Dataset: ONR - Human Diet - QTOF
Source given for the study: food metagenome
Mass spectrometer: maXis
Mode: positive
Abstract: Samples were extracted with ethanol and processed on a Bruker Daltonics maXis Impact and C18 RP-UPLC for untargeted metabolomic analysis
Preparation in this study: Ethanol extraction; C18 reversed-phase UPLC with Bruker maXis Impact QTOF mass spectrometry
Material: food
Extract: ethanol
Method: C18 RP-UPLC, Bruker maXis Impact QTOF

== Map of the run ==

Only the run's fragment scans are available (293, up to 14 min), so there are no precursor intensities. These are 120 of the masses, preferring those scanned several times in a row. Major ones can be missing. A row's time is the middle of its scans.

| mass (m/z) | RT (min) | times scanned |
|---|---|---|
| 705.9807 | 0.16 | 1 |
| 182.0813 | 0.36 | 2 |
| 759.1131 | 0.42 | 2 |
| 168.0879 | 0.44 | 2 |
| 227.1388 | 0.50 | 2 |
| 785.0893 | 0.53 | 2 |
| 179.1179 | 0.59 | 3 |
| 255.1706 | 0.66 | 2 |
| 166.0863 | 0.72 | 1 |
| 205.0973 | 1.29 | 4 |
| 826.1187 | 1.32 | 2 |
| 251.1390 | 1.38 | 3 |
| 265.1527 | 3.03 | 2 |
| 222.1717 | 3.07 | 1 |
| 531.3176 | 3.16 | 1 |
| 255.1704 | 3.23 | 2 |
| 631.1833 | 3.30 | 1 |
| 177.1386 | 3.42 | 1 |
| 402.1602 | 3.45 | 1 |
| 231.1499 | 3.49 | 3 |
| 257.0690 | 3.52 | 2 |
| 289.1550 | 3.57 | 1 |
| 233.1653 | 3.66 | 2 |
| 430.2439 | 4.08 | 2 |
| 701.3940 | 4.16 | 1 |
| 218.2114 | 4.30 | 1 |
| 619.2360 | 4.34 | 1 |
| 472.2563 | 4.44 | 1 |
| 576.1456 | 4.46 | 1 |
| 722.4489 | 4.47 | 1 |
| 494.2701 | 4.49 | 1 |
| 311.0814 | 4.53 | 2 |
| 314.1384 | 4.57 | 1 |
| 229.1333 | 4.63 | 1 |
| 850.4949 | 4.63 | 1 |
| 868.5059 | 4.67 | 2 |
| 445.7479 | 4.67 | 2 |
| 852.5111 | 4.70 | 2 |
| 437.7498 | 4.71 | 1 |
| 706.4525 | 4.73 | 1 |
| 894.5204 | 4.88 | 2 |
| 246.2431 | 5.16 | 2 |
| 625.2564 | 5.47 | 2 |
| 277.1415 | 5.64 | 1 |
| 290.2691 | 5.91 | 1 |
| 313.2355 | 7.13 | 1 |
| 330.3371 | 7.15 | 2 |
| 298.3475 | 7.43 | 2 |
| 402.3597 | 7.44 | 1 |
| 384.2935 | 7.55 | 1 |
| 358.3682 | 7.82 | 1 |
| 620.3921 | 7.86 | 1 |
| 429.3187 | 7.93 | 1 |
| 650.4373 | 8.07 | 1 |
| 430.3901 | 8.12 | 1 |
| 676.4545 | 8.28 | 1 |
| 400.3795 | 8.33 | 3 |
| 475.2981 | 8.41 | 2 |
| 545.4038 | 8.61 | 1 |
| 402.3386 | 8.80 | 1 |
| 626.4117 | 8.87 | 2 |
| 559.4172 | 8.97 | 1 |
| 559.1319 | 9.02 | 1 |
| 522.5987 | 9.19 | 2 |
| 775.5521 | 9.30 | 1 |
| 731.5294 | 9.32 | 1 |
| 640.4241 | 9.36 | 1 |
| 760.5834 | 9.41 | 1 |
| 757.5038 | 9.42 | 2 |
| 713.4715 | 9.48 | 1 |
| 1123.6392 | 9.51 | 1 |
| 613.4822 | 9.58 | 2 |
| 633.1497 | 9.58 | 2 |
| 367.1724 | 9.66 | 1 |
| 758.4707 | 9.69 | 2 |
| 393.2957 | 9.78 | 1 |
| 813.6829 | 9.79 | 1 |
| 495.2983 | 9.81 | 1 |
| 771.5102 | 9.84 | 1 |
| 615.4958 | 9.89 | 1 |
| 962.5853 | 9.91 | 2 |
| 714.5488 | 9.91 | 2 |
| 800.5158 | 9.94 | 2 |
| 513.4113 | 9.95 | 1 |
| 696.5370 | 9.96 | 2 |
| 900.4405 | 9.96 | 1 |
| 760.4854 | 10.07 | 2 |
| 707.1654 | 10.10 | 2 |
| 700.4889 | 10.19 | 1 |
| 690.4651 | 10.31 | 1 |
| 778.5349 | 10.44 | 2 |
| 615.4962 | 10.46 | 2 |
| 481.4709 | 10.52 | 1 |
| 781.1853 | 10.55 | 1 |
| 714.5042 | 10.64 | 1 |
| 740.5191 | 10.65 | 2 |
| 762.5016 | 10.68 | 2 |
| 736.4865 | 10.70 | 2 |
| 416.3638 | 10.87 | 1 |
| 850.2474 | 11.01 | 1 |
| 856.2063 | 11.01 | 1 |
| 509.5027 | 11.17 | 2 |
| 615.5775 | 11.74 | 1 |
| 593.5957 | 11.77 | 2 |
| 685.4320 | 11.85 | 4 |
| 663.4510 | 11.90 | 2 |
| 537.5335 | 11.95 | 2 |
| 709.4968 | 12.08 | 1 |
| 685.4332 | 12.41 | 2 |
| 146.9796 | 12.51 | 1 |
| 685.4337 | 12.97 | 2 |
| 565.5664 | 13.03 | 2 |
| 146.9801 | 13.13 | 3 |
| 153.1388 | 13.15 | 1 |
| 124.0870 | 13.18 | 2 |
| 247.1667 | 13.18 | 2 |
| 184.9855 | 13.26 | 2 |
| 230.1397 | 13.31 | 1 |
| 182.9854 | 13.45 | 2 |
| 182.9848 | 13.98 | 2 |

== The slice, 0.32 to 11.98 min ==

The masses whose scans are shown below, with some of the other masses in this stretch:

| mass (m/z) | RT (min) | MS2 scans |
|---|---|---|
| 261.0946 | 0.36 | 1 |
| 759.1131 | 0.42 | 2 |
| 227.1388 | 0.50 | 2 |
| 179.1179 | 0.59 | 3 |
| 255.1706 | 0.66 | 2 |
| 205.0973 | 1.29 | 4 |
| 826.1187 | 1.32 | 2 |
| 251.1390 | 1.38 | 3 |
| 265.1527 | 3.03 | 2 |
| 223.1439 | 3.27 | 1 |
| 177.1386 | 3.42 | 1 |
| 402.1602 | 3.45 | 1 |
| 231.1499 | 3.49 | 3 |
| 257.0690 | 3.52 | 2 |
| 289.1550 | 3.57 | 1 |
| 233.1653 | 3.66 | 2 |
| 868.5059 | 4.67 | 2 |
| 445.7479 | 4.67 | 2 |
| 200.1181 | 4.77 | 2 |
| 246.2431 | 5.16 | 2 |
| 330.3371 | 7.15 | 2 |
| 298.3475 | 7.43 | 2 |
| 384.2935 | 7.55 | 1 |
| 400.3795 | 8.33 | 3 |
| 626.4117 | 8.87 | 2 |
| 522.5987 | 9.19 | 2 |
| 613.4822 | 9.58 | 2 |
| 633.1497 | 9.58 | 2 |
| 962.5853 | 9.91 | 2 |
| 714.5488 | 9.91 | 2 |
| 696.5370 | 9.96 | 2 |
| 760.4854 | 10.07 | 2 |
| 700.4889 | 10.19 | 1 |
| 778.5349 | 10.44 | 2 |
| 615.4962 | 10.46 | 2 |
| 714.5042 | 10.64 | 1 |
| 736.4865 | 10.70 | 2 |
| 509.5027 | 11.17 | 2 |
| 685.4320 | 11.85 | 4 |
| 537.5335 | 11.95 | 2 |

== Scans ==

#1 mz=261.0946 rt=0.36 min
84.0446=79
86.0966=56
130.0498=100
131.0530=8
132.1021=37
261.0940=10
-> By mass alone: 130.0498 C5H8NO3+, 86.0966 C5H12N+, 84.0446 C4H6NO+. Commonly read as 86.0966 (leucine or isoleucine immonium), 84.0446 (glutamate or glutamine fragment), though other structures fit. No confident formula. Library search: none.

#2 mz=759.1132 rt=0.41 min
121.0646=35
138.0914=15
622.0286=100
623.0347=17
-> By mass alone: 138.0914 C8H12NO+, 121.0646 C8H9O+. No confident formula. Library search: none.

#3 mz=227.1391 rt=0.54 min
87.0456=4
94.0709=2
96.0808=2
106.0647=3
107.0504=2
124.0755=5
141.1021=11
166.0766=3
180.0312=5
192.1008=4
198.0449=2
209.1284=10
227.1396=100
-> Losses from the precursor: H2O to 209.1284, H2O + NH3 to 192.1008. Fragment formulas: 209.1284 C11H17N2O2+, 141.1021 C7H13N2O+, 124.0755 C7H10NO+. Ion C11H19N2O3+, likely [M+H]+ of C11H18N2O3; structure open.

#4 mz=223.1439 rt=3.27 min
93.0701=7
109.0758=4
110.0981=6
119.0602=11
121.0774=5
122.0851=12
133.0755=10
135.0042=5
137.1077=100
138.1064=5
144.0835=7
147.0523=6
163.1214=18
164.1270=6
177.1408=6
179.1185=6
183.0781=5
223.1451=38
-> Losses from the precursor: C2H4O2 to 163.1214. Best ion formula, uncertain: C12H19N2O2+. The call may need more than this one scan.

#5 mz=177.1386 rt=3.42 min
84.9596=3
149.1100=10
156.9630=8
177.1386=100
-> Ion formula C11H17N2+; adduct and structure open. Possibly formed in the source.

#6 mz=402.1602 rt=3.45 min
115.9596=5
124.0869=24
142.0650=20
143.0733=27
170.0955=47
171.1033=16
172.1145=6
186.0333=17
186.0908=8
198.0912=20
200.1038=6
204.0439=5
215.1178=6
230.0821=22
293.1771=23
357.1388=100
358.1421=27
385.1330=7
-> Losses from the precursor: CH3NO to 357.1388. By mass alone: 142.0650 C10H8N+, 124.0869 C6H10N3+. No confident formula. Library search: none.

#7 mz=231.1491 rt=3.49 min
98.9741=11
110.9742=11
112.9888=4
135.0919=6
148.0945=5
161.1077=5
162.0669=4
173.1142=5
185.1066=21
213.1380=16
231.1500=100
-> Losses from the precursor: H2O to 213.1380, C2H6O to 185.1066. Ion C14H19N2O+, likely [M+H]+ of C14H18N2O; structure open.

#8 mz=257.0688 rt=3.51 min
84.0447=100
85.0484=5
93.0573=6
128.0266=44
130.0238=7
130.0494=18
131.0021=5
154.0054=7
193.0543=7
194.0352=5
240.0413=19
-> Losses from the precursor: NH3 to 240.0413, C5H7NO3 to 128.0266. Assigned product ions: 240.0413 C11H11ClNO3+, 128.0266 C6H7ClN+, 84.0447 C4H6NO+. Ion C11H14ClN2O3+, likely [M+H]+ of C11H13ClN2O3; structure open. Likely class: Carboxylic acids and derivatives.
Ranked candidates for C11H13ClN2O3 [M+H]+: 2-amino-5-(4-chloroanilino)-5-oxopentanoic acid, NC(CCC(=O)Nc1ccc(Cl)cc1)C(=O)O 0.26 | 2-amino-5-(3-chloroanilino)-5-oxopentanoic acid, NC(CCC(=O)Nc1cccc(Cl)c1)C(=O)O (in silico) 0.06 | 2-amino-5-(2-chloroanilino)-5-oxopentanoic acid, NC(CCC(=O)Nc1ccccc1Cl)C(=O)O 0.05 | none of these 0.63

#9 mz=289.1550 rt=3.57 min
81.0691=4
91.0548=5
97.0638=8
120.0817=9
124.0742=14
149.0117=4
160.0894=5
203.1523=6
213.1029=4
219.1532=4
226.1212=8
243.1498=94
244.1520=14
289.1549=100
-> Losses from the precursor: CH2O2 to 243.1498. Tentative formulas, best first: C16H21N2O3+, score 0.70. The first would be C16H20N2O3 as [M+H]+. Assuming C16H21N2O3+: assigned ions: 243.1498 C15H19N2O+, 97.0638 C6H9O+. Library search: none.

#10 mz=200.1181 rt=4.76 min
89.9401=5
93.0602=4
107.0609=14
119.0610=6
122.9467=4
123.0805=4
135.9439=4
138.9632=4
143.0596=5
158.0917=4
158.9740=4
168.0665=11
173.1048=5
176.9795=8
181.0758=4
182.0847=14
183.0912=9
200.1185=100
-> Losses from the precursor: NH3 to 183.0912. Fragments: 183.0912 C12H11N2+, 143.0596 C9H7N2+, 119.0610 C7H7N2+, 107.0609 C6H7N2+. Ion C12H14N3+, likely [M+H]+ of C12H13N3; structure open.

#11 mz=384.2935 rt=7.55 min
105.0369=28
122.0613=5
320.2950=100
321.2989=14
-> Tentative formulas, best first: C22H42NO2S+, score 0.09. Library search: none.

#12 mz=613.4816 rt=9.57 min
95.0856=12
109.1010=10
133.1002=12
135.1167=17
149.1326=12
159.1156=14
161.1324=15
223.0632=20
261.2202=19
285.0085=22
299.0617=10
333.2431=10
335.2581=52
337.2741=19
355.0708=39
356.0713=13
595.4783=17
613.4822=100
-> Peaks explained: 337.2741 C21H37O3+, 335.2581 C21H35O3+. Ion C39H65O5+, likely [M+H]+ of C39H64O5; structure open.

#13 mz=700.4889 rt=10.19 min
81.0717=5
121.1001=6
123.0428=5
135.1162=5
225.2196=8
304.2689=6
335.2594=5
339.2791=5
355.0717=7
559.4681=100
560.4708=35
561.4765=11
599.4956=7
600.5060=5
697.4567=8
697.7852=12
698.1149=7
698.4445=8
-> Losses from the precursor: C2H8NO4P to 559.4681. Assigned ions: 559.4681 C34H64NaO4+, 135.1162 C10H15+. Probably PE 31:0, C36H72NO8P, as [M+Na]+.

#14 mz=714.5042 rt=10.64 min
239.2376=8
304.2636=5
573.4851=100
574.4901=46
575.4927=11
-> Losses from the precursor: C2H8NO4P to 573.4851. Peaks explained: 304.2636 C20H34NO+, 239.2376 C16H31O+. Ion formula C39H73NO8P+; adduct and structure open.

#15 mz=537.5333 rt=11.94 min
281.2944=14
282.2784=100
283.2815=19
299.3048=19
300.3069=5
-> Assigned product ions: 299.3048 C18H39N2O+, 282.2784 C18H36NO+, 281.2944 C18H37N2+. Tentatively N-[2-(hexadecanoylamino)ethyl]hexadecanamide, CCCCCCCCCCCCCCCC(=O)NCCNC(=O)CCCCCCCCCCCCCCC or a related isomer (C34H68N2O2, [M+H]+). Likely class: Fatty Acyls.

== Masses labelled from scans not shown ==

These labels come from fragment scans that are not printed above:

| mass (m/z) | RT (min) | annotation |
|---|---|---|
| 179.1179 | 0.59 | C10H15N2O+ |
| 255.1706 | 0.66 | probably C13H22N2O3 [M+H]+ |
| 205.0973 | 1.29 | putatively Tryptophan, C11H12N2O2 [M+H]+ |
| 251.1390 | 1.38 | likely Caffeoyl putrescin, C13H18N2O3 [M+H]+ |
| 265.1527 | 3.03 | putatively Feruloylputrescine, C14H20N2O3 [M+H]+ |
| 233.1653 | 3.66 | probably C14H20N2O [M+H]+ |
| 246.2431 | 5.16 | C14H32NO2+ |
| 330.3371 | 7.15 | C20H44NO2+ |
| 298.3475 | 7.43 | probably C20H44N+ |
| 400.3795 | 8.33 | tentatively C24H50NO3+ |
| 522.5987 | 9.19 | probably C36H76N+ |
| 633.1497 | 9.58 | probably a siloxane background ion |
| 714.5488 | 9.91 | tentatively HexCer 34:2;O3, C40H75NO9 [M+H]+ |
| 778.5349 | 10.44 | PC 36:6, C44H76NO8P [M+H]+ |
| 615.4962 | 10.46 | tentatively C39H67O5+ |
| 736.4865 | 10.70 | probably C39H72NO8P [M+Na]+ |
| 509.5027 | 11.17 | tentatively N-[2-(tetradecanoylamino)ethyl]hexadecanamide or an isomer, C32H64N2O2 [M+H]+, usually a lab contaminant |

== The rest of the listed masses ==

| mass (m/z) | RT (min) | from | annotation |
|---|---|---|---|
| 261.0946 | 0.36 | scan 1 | unlabelled |
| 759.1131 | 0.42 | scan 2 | unlabelled |
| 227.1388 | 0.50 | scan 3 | probably C11H18N2O3 [M+H]+ |
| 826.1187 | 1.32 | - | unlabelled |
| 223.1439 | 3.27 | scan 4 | tentatively C12H19N2O2+ |
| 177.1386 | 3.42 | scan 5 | probably C11H17N2+ |
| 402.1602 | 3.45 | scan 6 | unlabelled |
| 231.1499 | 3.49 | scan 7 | probably C14H18N2O [M+H]+ |
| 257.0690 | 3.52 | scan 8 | probably C11H13ClN2O3 [M+H]+ |
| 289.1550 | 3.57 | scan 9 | unlabelled |
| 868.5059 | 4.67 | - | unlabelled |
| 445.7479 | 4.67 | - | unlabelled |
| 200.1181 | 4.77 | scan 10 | probably C12H13N3 [M+H]+ |
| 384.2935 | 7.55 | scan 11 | unlabelled |
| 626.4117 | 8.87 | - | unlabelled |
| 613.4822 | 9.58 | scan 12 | probably C39H64O5 [M+H]+ |
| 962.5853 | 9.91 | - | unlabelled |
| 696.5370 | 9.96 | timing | probably [M+H-H2O]+ of the molecule that gives 714.5488 (tentatively HexCer 34:2;O3) |
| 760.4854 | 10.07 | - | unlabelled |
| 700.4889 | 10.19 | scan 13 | likely PE 31:0, C36H72NO8P [M+Na]+ |
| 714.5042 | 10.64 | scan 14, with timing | probably [M+H]+ of the molecule that gives 736.4865 (C39H72NO8P) |
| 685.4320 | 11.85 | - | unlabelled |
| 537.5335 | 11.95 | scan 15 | tentatively N-[2-(hexadecanoylamino)ethyl]hexadecanamide or an isomer, C34H68N2O2 [M+H]+, usually a lab contaminant |

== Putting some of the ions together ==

- At 9.91 min, 2 masses probably come from one molecule, tentatively HexCer 34:2;O3 (C40H75NO9): 714.5488 [M+H]+ and 696.5370 [M+H-H2O]+.
- At 10.70 min, 2 masses probably come from one molecule, C39H72NO8P: 736.4865 [M+Na]+ and 714.5042 [M+H]+.